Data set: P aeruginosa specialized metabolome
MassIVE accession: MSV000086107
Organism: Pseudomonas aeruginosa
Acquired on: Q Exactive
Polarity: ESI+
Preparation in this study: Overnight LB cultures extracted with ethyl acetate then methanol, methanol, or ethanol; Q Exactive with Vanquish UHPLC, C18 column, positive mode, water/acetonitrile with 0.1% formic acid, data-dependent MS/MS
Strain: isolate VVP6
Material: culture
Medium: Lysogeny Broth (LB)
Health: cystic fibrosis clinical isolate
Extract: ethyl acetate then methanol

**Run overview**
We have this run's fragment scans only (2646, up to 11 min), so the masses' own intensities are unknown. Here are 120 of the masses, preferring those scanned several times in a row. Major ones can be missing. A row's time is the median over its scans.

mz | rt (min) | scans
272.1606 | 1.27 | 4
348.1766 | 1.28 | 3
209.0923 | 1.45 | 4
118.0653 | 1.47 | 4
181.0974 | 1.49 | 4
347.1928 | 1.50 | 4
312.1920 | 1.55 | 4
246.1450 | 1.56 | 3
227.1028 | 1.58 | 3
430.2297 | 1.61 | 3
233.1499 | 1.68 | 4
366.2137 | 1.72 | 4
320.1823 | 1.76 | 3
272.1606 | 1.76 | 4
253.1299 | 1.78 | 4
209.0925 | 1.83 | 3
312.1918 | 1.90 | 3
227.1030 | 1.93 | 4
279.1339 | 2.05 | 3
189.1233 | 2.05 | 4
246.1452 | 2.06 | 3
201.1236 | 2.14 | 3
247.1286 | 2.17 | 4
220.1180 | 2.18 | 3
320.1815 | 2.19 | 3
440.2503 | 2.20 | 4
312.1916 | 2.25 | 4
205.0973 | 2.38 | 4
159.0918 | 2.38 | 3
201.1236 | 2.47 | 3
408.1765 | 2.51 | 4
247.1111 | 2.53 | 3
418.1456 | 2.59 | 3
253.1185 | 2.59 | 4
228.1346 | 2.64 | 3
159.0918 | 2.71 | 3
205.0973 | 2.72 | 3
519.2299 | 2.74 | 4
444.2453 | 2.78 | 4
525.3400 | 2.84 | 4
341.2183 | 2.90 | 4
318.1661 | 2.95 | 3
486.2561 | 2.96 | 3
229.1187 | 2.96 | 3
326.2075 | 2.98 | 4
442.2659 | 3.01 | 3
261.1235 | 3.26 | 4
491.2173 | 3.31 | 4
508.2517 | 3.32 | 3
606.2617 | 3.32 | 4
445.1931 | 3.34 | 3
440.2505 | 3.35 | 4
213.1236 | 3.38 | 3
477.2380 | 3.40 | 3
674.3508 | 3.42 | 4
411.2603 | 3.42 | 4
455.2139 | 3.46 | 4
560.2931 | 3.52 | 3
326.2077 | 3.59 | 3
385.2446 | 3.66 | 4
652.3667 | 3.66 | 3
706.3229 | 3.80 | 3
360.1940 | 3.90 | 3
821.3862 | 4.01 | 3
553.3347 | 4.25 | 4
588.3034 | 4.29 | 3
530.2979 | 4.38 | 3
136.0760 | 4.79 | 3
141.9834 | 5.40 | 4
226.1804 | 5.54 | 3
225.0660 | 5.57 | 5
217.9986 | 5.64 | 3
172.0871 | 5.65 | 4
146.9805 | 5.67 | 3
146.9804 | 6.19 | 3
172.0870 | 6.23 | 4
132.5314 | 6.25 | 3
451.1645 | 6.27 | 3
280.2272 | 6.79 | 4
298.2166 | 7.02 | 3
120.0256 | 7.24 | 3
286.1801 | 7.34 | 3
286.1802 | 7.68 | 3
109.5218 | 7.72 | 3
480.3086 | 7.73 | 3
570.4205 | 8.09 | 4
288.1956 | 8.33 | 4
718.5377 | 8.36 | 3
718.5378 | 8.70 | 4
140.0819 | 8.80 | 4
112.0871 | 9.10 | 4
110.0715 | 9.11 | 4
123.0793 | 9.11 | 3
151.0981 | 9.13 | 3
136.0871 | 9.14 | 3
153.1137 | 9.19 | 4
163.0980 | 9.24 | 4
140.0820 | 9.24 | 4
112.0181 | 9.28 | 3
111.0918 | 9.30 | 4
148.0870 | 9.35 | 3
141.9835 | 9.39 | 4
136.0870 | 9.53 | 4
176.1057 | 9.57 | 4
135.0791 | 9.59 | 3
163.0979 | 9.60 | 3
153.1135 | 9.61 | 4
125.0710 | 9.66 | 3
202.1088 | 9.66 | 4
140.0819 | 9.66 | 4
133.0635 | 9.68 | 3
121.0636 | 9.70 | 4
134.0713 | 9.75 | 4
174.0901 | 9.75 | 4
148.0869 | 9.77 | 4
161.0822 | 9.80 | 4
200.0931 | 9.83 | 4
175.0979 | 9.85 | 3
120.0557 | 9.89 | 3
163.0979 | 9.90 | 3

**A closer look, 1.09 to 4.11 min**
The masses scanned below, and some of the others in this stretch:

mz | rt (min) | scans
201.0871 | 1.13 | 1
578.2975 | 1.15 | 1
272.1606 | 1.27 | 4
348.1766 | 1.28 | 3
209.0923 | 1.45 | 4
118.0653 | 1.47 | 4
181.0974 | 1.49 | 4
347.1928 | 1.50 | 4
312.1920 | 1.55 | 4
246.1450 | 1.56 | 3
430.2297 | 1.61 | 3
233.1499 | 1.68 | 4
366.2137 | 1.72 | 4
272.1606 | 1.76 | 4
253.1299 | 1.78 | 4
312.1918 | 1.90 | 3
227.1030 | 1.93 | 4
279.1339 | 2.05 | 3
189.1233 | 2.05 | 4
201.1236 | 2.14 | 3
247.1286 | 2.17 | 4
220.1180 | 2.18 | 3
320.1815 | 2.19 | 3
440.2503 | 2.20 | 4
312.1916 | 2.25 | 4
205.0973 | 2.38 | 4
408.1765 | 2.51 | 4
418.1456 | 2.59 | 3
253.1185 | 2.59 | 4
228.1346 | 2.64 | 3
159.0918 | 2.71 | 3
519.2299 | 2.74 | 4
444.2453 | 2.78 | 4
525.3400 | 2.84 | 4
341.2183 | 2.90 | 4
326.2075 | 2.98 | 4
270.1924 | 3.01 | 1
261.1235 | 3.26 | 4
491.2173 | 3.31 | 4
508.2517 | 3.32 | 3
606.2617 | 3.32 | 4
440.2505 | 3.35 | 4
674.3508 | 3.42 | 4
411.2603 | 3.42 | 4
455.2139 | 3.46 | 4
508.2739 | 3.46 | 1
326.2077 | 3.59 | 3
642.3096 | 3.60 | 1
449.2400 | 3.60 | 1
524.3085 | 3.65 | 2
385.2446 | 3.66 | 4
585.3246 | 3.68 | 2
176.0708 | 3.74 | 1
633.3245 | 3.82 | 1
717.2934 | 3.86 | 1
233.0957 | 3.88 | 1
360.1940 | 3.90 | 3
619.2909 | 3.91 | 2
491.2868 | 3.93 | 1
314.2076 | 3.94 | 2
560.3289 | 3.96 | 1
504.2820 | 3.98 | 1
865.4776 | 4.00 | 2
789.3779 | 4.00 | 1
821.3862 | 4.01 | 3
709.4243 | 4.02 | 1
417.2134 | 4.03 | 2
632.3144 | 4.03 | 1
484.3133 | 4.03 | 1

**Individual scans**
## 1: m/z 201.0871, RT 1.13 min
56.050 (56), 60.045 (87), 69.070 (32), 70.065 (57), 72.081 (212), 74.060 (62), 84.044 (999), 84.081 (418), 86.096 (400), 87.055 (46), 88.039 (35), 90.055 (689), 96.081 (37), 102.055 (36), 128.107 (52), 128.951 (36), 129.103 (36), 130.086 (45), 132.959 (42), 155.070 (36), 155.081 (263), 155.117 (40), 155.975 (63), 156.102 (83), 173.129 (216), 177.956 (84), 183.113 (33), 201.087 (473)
Composition C8H13N2O4+; not identified further. Estimated probability 0.98. Class: Carboxylic acids and derivatives. A better scan would help confirm this.
Peak formulas, by exact mass:
56.050 C3H6N+
60.045 C2H6NO+
70.065 C4H8N+
72.081 C4H10N+
74.060 C3H8NO+
84.044 C4H6NO+
84.081 C5H10N+
86.096 C5H12N+
87.055 C3H7N2O+
90.055 C3H8NO2+
130.086 C6H12NO2+
155.081 C7H11N2O2+
201.087 precursor

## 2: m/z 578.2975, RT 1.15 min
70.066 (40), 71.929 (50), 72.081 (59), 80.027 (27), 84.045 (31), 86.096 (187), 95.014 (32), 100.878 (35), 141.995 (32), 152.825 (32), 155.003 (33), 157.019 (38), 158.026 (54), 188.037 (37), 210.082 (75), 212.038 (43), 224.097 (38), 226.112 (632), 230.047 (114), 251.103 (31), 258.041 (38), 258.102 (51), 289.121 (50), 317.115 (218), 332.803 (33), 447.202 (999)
Small ions: 86.096 C5H12N+, 72.081 C4H10N+. Often a marker: 86.096 (leucine or isoleucine immonium); isomers are possible.

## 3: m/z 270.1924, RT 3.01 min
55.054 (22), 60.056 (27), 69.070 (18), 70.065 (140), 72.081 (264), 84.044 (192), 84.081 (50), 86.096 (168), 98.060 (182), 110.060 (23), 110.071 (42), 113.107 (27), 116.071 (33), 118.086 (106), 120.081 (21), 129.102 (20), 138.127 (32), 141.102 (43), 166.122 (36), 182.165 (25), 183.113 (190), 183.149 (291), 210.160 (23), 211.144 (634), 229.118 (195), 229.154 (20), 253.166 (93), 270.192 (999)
Best ion formula, uncertain: C12H24N5O2+. A better scan would help confirm this. Estimated probability 0.69.
Peak formulas, by exact mass:
70.065 C4H8N+
72.081 C4H10N+
84.044 C4H6NO+
84.081 C5H10N+
86.096 C5H12N+
98.060 C5H8NO+
110.071 C5H8N3+
113.107 C6H13N2+
116.071 C5H10NO2+
118.086 C5H12NO2+
138.127 C9H16N+
141.102 C7H13N2O+
166.122 C10H16NO+
183.113 C9H15N2O2+
183.149 C10H19N2O+
211.144 C11H19N2O2+
253.166 C12H21N4O2+
270.192 precursor

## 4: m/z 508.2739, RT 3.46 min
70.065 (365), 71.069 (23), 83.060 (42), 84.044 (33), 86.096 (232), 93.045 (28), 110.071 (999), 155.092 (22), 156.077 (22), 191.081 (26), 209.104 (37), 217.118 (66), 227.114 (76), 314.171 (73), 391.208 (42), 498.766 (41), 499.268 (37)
Small ions: 110.071 C5H8N3+, 86.096 C5H12N+, 70.065 C4H8N+. Often a marker: 110.071 (histidine immonium), 86.096 (leucine or isoleucine immonium), 70.065 (proline immonium); isomers are possible.

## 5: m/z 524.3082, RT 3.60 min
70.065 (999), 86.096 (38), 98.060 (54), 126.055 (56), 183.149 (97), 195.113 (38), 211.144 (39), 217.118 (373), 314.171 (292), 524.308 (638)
C25H42N5O7+; most likely C25H41N5O7 as [M+H]+. No structure assigned. Estimated probability 0.97.
Peak formulas, by exact mass:
70.065 C4H8N+
98.060 C5H8NO+
126.055 C6H8NO2+
183.149 C10H19N2O+
217.118 C9H17N2O4+
314.171 C14H24N3O5+
524.308 precursor
Possible structures for C25H41N5O7 [M+H]+ (probability):
CCC(C)C(NC(=O)C1CCCN1)C(=O)N1CCCC1C(=O)N1CCCC1C(=O)NC(C(=O)O)C(C)O (in silico) 13%
other 87%

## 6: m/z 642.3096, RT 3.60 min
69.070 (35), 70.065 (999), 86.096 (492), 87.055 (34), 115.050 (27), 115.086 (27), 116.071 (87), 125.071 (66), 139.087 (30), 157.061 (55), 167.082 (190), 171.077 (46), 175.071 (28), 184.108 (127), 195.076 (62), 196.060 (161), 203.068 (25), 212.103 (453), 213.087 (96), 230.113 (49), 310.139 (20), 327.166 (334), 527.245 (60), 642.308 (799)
C27H44N7O11+; most likely C27H43N7O11 as [M+H]+. No structure assigned. Estimated probability 0.94.
Peak formulas, by exact mass:
70.065 C4H8N+
86.096 C5H12N+
116.071 C5H10NO2+
125.071 C6H9N2O+
157.061 C6H9N2O3+
167.082 C8H11N2O2+
171.077 C7H11N2O3+
184.108 C8H14N3O2+
195.076 C9H11N2O3+
196.060 C9H10NO4+
212.103 C9H14N3O3+
213.087 C9H13N2O4+
230.113 C9H16N3O4+
527.245 C22H35N6O9+
642.308 precursor

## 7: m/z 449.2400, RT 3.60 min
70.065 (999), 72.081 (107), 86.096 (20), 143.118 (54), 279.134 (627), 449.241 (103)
C22H33N4O6+; most likely C22H32N4O6 as [M+H]+. No structure assigned. Estimated probability 0.98. Class: Polypeptides.
Peak formulas, by exact mass:
70.065 C4H8N+
72.081 C4H10N+
143.118 C7H15N2O+
279.134 C14H19N2O4+
449.241 precursor
Possible structures for C22H32N4O6 [M+H]+ (probability):
CCC(C)C(NC(=O)CN)C(=O)N1CCCC1C(=O)NC(Cc1ccc(O)cc1)C(=O)O (in silico) 9%
CC(C)CC(NC(=O)CN)C(=O)N1CCCC1C(=O)NC(Cc1ccc(O)cc1)C(=O)O (in silico) 3%
other 88%

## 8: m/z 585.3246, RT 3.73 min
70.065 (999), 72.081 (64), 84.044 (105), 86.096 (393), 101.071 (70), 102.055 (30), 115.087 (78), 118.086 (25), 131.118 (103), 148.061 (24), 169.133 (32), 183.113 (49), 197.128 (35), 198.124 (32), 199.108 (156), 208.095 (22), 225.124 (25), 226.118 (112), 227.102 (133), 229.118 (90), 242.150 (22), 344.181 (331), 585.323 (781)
C26H45N6O9+; most likely C26H44N6O9 as [M+H]+. No structure assigned. Estimated probability 0.97.
Peak formulas, by exact mass:
70.065 C4H8N+
72.081 C4H10N+
84.044 C4H6NO+
86.096 C5H12N+
101.071 C4H9N2O+
115.087 C5H11N2O+
131.118 C6H15N2O+
183.113 C9H15N2O2+
199.108 C9H15N2O3+
226.118 C10H16N3O3+
227.102 C10H15N2O4+
229.118 C10H17N2O4+
344.181 C15H26N3O6+
585.323 precursor
Possible structures for C26H44N6O9 [M+H]+ (probability):
CC(C)CC(N)C(=O)NC(CCC(N)=O)C(=O)N1CCCC1C(=O)NC(CCC(=O)O)C(=O)NC(C(=O)O)C(C)C (in silico) 10%
other 90%

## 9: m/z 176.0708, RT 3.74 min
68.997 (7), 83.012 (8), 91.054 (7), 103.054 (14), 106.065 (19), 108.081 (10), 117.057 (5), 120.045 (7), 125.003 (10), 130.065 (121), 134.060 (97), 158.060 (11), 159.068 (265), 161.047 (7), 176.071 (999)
C10H10NO2+; most likely C10H9NO2 as [M+H]+. No structure assigned. Estimated probability 0.96. Class: Quinolines and derivatives.
Peak formulas, by exact mass:
103.054 C8H7+
106.065 C7H8N+
130.065 C9H8N+
134.060 C8H8NO+
158.060 C10H8NO+
159.068 C10H9NO+•
176.071 precursor
Possible structures for C10H9NO2 [M+H]+ (probability):
1-hydroxy-2-methylquinolin-4-one, Cc1cc(=O)c2ccccc2n1O 46%
other 54%

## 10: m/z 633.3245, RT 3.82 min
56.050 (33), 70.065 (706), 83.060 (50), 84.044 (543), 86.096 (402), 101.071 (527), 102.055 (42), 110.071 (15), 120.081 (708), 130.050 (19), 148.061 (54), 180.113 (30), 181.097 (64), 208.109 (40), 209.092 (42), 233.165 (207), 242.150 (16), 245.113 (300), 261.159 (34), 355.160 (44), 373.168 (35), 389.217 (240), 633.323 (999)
C30H45N6O9+; most likely C30H44N6O9 as [M+H]+. No structure assigned. Estimated probability 1.00. Class: Polypeptides.
Peak formulas, by exact mass:
56.050 C3H6N+
70.065 C4H8N+
83.060 C4H7N2+
84.044 C4H6NO+
86.096 C5H12N+
101.071 C4H9N2O+
102.055 C4H8NO2+
120.081 C8H10N+
148.061 C5H10NO4+
180.113 C9H14N3O+
181.097 C9H13N2O2+
209.092 C10H13N2O3+
233.165 C14H21N2O+
245.113 C10H17N2O5+
261.159 C15H21N2O2+
355.160 C15H23N4O6+
373.168 C10H25N6O9+
633.323 precursor
Possible structures for C30H44N6O9 [M+H]+ (probability):
CC(C)CC(NC(=O)C(N)Cc1ccccc1)C(=O)NC(CCC(N)=O)C(=O)N1CCCC1C(=O)NC(CCC(=O)O)C(=O)O (in silico) 19%
other 81%

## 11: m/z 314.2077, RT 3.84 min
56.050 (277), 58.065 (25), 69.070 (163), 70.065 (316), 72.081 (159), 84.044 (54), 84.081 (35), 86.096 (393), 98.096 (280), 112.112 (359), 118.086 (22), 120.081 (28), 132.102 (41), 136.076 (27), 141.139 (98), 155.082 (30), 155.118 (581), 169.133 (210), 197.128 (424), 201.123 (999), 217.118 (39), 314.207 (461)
C15H28N3O4+; most likely C15H27N3O4 as [M+H]+. No structure assigned. Estimated probability 0.78.
Peak formulas, by exact mass:
56.050 C3H6N+
69.070 C5H9+
70.065 C4H8N+
72.081 C4H10N+
84.044 C4H6NO+
86.096 C5H12N+
98.096 C6H12N+
112.112 C7H14N+
132.102 C6H14NO2+
141.139 C8H17N2+
155.118 C8H15N2O+
169.133 C9H17N2O+
197.128 C10H17N2O2+
201.123 C9H17N2O3+
314.207 precursor

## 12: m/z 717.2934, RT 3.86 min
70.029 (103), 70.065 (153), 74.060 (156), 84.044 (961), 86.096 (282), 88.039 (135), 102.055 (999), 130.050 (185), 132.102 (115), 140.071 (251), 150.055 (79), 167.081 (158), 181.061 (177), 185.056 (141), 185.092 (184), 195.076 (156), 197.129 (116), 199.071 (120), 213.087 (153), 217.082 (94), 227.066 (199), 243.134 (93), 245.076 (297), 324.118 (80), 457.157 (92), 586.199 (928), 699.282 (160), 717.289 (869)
C29H45N6O15+; most likely C29H44N6O15 as [M+H]+. No structure assigned. Estimated probability 0.94.
Peak formulas, by exact mass:
70.029 C3H4NO+
70.065 C4H8N+
74.060 C3H8NO+
84.044 C4H6NO+
86.096 C5H12N+
88.039 C3H6NO2+
102.055 C4H8NO2+
130.050 C5H8NO3+
132.102 C6H14NO2+
140.071 C7H10NO2+
150.055 C8H8NO2+
167.081 C8H11N2O2+
181.061 C8H9N2O3+
185.092 C8H13N2O3+
195.076 C9H11N2O3+
197.129 C10H17N2O2+
199.071 C8H11N2O4+
213.087 C9H13N2O4+
227.066 C9H11N2O5+
243.134 C11H19N2O4+
245.076 C9H13N2O6+
324.118 C14H18N3O6+
586.199 C23H32N5O13+
699.282 C29H43N6O14+
717.289 precursor

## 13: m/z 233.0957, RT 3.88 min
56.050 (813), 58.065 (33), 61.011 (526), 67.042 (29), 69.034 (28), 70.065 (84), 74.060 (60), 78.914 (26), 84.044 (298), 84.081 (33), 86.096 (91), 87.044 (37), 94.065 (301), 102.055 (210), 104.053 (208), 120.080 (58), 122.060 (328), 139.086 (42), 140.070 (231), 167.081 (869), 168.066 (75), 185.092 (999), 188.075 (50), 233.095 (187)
Composition C9H17N2O3S+; not identified further. Estimated probability 0.99.
Peak formulas, by exact mass:
56.050 C3H6N+
61.011 C2H5S+
70.065 C4H8N+
74.060 C3H8NO+
84.044 C4H6NO+
86.096 C5H12N+
94.065 C6H8N+
102.055 C4H8NO2+
104.053 C4H10NS+
120.080 C8H10N+
122.060 C7H8NO+
139.086 C7H11N2O+
140.070 C7H10NO2+
167.081 C8H11N2O2+
168.066 C8H10NO3+
185.092 C8H13N2O3+
188.075 C8H14NO2S+
233.095 precursor
Possible structures for C9H16N2O3S [M+H]+ (probability):
CSCCC(N)C(=O)NC1(C(=O)O)CC1 34%
other 66%

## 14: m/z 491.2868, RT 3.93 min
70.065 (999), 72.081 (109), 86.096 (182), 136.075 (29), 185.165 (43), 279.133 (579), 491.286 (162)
C25H39N4O6+; most likely C25H38N4O6 as [M+H]+. No structure assigned. Estimated probability 0.99.
Peak formulas, by exact mass:
70.065 C4H8N+
72.081 C4H10N+
86.096 C5H12N+
185.165 C10H21N2O+
279.133 C14H19N2O4+
491.286 precursor
Possible structures for C25H38N4O6 [M+H]+ (probability):
CC(C)CC(NC(=O)C(N)C(C)C)C(=O)N1CCCC1C(=O)NC(Cc1ccc(O)cc1)C(=O)O (in silico) 7%
CCC(C)C(NC(=O)C(N)C(C)C)C(=O)N1CCCC1C(=O)NC(Cc1ccc(O)cc1)C(=O)O (in silico) 5%
other 88%

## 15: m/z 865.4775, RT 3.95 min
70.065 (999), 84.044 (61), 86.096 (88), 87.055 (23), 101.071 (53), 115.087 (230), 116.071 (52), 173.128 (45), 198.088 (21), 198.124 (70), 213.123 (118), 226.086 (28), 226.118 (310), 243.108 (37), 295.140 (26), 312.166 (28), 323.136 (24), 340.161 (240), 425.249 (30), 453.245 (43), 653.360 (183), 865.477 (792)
C39H65N10O12+; most likely C39H64N10O12 as [M+H]+. No structure assigned. Estimated probability 0.97.
Peak formulas, by exact mass:
70.065 C4H8N+
84.044 C4H6NO+
86.096 C5H12N+
101.071 C4H9N2O+
115.087 C5H11N2O+
116.071 C5H10NO2+
173.128 C8H17N2O2+
198.124 C9H16N3O2+
213.123 C10H17N2O3+
226.118 C10H16N3O3+
653.360 C29H49N8O9+
865.477 precursor

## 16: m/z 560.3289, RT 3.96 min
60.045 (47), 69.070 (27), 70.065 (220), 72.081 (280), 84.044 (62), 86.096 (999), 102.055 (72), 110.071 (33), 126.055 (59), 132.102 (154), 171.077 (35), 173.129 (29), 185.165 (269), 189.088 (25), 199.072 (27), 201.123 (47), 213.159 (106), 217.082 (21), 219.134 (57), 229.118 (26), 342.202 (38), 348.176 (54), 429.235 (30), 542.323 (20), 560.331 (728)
C25H46N5O9+; most likely C25H45N5O9 as [M+H]+. No structure assigned. Estimated probability 0.92. Class: Carboxylic acids and derivatives.
Peak formulas, by exact mass:
60.045 C2H6NO+
70.065 C4H8N+
72.081 C4H10N+
84.044 C4H6NO+
86.096 C5H12N+
102.055 C4H8NO2+
126.055 C6H8NO2+
132.102 C6H14NO2+
185.165 C10H21N2O+
201.123 C9H17N2O3+
213.159 C11H21N2O2+
219.134 C9H19N2O4+
348.176 C14H26N3O7+
560.331 precursor

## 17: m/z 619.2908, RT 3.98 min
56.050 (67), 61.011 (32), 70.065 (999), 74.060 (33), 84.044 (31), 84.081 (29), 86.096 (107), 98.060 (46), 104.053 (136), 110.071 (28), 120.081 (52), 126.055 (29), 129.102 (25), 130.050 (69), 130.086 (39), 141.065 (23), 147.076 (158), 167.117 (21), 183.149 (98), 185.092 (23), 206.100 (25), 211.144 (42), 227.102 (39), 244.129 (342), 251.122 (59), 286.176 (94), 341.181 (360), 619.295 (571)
Small ions: 147.076 C5H11N2O3+, 130.050 C5H8NO3+, 120.081 C8H10N+, 86.096 C5H12N+, 70.065 C4H8N+, 56.050 C3H6N+. Often a marker: 70.065 (proline immonium); isomers are possible. Candidate ion formulas, none certain: C29H43N6O7S+, score 0.11.

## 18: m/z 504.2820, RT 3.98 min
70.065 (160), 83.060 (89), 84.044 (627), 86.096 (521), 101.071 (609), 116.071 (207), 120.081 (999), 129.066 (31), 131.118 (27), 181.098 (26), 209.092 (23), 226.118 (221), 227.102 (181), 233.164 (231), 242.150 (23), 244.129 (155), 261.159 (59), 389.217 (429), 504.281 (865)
C25H38N5O6+; most likely C25H37N5O6 as [M+H]+. No structure assigned. Estimated probability 1.00.
Peak formulas, by exact mass:
70.065 C4H8N+
83.060 C4H7N2+
84.044 C4H6NO+
86.096 C5H12N+
101.071 C4H9N2O+
116.071 C5H10NO2+
120.081 C8H10N+
226.118 C10H16N3O3+
227.102 C10H15N2O4+
233.164 C14H21N2O+
244.129 C10H18N3O4+
261.159 C15H21N2O2+
389.217 C20H29N4O4+
504.281 precursor
Possible structures for C25H37N5O6 [M+H]+ (probability):
CC(C)CC(NC(=O)C(N)Cc1ccccc1)C(=O)NC(CCC(N)=O)C(=O)N1CCCC1C(=O)O (in silico) 19%
other 81%

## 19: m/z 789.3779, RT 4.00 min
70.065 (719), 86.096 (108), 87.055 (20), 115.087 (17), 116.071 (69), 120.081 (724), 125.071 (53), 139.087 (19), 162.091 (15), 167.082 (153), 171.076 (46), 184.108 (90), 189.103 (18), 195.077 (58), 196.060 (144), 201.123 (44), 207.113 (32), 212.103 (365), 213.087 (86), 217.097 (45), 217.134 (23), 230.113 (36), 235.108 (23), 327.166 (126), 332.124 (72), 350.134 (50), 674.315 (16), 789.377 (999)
Composition C36H53N8O12+; not identified further. Estimated probability 0.98.
Peak formulas, by exact mass:
70.065 C4H8N+
86.096 C5H12N+
116.071 C5H10NO2+
120.081 C8H10N+
125.071 C6H9N2O+
167.082 C8H11N2O2+
171.076 C7H11N2O3+
184.108 C8H14N3O2+
195.077 C9H11N2O3+
196.060 C9H10NO4+
201.123 C9H17N2O3+
207.113 C11H15N2O2+
212.103 C9H14N3O3+
213.087 C9H13N2O4+
217.097 C12H13N2O2+
230.113 C9H16N3O4+
332.124 C16H18N3O5+
350.134 C16H20N3O6+
789.377 precursor

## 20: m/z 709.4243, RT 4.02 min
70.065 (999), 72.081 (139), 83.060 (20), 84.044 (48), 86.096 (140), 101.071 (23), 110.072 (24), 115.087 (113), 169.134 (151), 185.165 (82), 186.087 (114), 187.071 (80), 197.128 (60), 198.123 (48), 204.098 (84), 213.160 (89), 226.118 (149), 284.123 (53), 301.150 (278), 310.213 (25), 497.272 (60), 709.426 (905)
C33H57N8O9+; most likely C33H56N8O9 as [M+H]+. No structure assigned. Estimated probability 0.98. Class: Polypeptides.
Peak formulas, by exact mass:
70.065 C4H8N+
72.081 C4H10N+
84.044 C4H6NO+
86.096 C5H12N+
115.087 C5H11N2O+
169.134 C9H17N2O+
185.165 C10H21N2O+
186.087 C7H12N3O3+
187.071 C7H11N2O4+
197.128 C10H17N2O2+
198.123 C9H16N3O2+
204.098 C7H14N3O4+
213.160 C11H21N2O2+
226.118 C10H16N3O3+
284.123 C12H18N3O5+
497.272 C22H37N6O7+
709.426 precursor

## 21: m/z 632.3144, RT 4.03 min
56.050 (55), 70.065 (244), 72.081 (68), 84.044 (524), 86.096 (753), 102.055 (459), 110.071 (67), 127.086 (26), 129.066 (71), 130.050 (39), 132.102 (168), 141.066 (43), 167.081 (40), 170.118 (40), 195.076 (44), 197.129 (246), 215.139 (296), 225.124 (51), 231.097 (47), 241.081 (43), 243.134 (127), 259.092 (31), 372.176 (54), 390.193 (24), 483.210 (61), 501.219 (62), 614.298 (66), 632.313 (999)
C27H46N5O12+; most likely C27H45N5O12 as [M+H]+. No structure assigned. Estimated probability 0.91.
Peak formulas, by exact mass:
56.050 C3H6N+
70.065 C4H8N+
72.081 C4H10N+
84.044 C4H6NO+
86.096 C5H12N+
102.055 C4H8NO2+
110.071 C5H8N3+
129.066 C5H9N2O2+
130.050 C5H8NO3+
132.102 C6H14NO2+
141.066 C6H9N2O2+
167.081 C8H11N2O2+
170.118 C9H16NO2+
195.076 C9H11N2O3+
197.129 C10H17N2O2+
215.139 C10H19N2O3+
225.124 C11H17N2O3+
231.097 C9H15N2O5+
241.081 C10H13N2O5+
243.134 C11H19N2O4+
259.092 C10H15N2O6+
372.176 C16H26N3O7+
501.219 C21H33N4O10+
632.313 precursor

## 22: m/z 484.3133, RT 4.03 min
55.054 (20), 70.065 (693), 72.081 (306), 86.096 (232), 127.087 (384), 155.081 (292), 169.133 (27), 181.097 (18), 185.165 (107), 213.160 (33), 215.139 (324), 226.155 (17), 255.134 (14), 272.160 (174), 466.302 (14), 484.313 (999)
C23H42N5O6+; most likely C23H41N5O6 as [M+H]+. No structure assigned. Estimated probability 0.99.
Peak formulas, by exact mass:
70.065 C4H8N+
72.081 C4H10N+
86.096 C5H12N+
127.087 C6H11N2O+
155.081 C7H11N2O2+
185.165 C10H21N2O+
213.160 C11H21N2O2+
215.139 C10H19N2O3+
272.160 C12H22N3O4+
484.313 precursor
Possible structures for C23H41N5O6 [M+H]+ (probability):
CC(C)CC(NC(=O)C(N)C(C)C)C(=O)NCC(=O)N1CCCC1C(=O)NC(C(=O)O)C(C)C 47%
CCC(C)C(NC(=O)C(N)C(C)C)C(=O)NCC(=O)N1CCCC1C(=O)NC(C(=O)O)C(C)C (in silico) 4%
CCC(C)C(N)C(=O)NC(C(=O)NCC(=O)N1CCCC1C(=O)NC(C(=O)O)C(C)C)C(C)C (in silico) 4%
other 45%

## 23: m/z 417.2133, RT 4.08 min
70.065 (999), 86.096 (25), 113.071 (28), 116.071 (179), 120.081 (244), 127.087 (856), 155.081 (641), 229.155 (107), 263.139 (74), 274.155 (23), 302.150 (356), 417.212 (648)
C21H29N4O5+; most likely C21H28N4O5 as [M+H]+. No structure assigned. Estimated probability 0.99.
Peak formulas, by exact mass:
70.065 C4H8N+
116.071 C5H10NO2+
120.081 C8H10N+
127.087 C6H11N2O+
155.081 C7H11N2O2+
229.155 C11H21N2O3+
263.139 C14H19N2O3+
302.150 C16H20N3O3+
417.212 precursor
Possible structures for C21H28N4O5 [M+H]+ (probability):
NCC(=O)N1CCCC1C(=O)NC(Cc1ccccc1)C(=O)N1CCCC1C(=O)O (in silico) 21%
other 79%

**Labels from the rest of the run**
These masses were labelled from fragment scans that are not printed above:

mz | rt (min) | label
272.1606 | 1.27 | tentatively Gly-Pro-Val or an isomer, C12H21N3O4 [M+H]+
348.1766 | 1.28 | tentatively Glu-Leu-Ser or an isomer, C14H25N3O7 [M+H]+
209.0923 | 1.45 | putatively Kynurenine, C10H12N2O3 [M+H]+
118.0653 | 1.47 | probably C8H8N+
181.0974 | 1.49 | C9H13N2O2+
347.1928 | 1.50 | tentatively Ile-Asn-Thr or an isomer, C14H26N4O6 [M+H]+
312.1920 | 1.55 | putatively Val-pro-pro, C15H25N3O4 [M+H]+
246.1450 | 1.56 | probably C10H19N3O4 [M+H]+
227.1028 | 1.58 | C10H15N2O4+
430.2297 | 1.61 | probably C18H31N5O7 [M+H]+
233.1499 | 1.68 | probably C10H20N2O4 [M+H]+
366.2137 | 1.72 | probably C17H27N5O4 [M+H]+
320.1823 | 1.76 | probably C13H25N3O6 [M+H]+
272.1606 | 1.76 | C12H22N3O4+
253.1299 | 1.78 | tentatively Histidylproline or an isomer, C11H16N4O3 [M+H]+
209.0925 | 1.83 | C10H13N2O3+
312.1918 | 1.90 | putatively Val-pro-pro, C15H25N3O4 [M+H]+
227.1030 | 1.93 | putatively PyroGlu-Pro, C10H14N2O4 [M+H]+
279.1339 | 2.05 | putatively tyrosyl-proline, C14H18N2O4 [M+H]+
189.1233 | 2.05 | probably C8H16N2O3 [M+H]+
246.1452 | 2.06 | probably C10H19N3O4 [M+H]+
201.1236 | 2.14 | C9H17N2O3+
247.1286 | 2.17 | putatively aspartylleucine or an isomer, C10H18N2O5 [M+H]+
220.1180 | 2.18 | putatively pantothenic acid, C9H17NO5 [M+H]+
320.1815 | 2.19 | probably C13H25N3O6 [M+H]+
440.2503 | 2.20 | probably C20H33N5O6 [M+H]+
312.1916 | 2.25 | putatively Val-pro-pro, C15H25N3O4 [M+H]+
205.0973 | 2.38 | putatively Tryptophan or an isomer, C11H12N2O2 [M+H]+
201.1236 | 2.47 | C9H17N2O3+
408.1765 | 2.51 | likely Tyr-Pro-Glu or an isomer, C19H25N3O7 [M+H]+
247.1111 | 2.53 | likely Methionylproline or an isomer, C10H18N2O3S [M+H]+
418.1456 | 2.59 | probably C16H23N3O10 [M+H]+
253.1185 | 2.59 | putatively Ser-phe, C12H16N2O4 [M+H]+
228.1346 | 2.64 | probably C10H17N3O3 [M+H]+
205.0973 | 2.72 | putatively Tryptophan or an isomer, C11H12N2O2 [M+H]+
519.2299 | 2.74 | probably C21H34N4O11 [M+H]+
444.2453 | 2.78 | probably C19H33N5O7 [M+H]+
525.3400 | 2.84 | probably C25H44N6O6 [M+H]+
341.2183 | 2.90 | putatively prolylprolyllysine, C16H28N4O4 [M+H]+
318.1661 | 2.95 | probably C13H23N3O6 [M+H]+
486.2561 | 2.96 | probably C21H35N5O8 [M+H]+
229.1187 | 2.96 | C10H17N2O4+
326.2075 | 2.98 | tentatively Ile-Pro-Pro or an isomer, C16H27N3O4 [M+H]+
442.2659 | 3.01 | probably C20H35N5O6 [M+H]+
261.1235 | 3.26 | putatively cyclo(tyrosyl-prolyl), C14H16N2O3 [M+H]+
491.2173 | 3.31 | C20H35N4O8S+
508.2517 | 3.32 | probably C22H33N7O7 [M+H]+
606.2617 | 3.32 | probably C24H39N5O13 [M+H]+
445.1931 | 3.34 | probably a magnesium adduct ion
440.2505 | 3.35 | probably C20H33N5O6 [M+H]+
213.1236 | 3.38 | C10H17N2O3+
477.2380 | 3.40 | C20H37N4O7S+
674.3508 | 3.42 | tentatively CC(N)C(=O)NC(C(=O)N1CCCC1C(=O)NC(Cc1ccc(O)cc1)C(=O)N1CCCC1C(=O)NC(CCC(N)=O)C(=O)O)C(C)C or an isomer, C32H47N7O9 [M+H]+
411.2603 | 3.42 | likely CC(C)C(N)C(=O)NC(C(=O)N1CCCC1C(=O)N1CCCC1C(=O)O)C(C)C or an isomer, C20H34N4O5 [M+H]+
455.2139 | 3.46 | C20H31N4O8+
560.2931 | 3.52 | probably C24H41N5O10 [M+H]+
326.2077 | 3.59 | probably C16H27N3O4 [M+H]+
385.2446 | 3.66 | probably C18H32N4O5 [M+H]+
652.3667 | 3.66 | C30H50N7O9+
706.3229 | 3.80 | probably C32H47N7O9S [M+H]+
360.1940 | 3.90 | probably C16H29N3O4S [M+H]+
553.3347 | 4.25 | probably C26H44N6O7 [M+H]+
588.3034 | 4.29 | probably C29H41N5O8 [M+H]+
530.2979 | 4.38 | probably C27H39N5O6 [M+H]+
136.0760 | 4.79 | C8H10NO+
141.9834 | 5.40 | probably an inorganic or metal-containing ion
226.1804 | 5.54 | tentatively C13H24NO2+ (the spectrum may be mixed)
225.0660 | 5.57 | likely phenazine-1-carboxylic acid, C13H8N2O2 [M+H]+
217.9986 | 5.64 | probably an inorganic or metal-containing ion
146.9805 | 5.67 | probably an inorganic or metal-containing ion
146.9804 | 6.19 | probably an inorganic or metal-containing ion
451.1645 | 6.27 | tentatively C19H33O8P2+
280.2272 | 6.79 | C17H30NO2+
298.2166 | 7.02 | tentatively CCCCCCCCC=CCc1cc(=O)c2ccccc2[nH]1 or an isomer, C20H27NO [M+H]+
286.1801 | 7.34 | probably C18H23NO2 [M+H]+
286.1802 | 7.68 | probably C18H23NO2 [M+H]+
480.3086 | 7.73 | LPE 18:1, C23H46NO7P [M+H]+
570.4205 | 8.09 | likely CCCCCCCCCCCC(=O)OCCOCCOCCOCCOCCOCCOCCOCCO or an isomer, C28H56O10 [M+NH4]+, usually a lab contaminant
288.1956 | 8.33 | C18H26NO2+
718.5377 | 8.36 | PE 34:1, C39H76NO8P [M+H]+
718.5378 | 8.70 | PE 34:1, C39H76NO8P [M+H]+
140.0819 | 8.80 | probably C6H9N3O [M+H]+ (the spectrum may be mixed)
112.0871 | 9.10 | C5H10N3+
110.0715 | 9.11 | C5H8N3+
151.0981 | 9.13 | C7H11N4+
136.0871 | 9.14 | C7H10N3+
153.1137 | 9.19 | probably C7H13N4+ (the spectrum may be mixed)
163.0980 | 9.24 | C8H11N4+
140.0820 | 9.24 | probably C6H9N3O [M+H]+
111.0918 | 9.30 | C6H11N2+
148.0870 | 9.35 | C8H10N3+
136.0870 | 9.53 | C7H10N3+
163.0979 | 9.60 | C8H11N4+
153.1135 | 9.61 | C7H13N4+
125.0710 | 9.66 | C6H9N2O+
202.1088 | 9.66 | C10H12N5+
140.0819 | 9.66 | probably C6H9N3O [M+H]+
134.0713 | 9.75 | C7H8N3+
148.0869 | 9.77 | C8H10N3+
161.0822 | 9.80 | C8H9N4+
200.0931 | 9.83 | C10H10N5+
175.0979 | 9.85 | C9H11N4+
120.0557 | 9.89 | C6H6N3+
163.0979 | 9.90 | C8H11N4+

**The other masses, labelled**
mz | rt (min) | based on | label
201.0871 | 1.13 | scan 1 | probably C8H13N2O4+
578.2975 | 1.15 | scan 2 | not assigned
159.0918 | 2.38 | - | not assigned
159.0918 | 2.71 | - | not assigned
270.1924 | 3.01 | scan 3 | tentatively C12H24N5O2+
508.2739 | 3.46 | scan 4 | not assigned
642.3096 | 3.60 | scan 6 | probably C27H43N7O11 [M+H]+
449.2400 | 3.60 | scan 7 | probably C22H32N4O6 [M+H]+
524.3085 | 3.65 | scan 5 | probably C25H41N5O7 [M+H]+
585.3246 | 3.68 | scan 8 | probably C26H44N6O9 [M+H]+
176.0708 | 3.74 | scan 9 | probably C10H9NO2 [M+H]+
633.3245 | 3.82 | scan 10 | probably C30H44N6O9 [M+H]+
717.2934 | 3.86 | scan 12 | probably C29H44N6O15 [M+H]+
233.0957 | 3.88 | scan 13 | C9H17N2O3S+
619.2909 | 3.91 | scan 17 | not assigned
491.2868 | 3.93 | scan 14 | probably C25H38N4O6 [M+H]+
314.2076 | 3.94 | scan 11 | probably C15H27N3O4 [M+H]+
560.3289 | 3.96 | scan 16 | probably C25H45N5O9 [M+H]+
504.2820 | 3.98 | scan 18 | probably C25H37N5O6 [M+H]+
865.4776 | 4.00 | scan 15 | probably C39H64N10O12 [M+H]+
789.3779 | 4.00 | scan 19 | C36H53N8O12+
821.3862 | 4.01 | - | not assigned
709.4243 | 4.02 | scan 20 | probably C33H56N8O9 [M+H]+
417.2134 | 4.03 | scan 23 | probably C21H28N4O5 [M+H]+
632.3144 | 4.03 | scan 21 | probably C27H45N5O12 [M+H]+
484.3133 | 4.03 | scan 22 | probably C23H41N5O6 [M+H]+
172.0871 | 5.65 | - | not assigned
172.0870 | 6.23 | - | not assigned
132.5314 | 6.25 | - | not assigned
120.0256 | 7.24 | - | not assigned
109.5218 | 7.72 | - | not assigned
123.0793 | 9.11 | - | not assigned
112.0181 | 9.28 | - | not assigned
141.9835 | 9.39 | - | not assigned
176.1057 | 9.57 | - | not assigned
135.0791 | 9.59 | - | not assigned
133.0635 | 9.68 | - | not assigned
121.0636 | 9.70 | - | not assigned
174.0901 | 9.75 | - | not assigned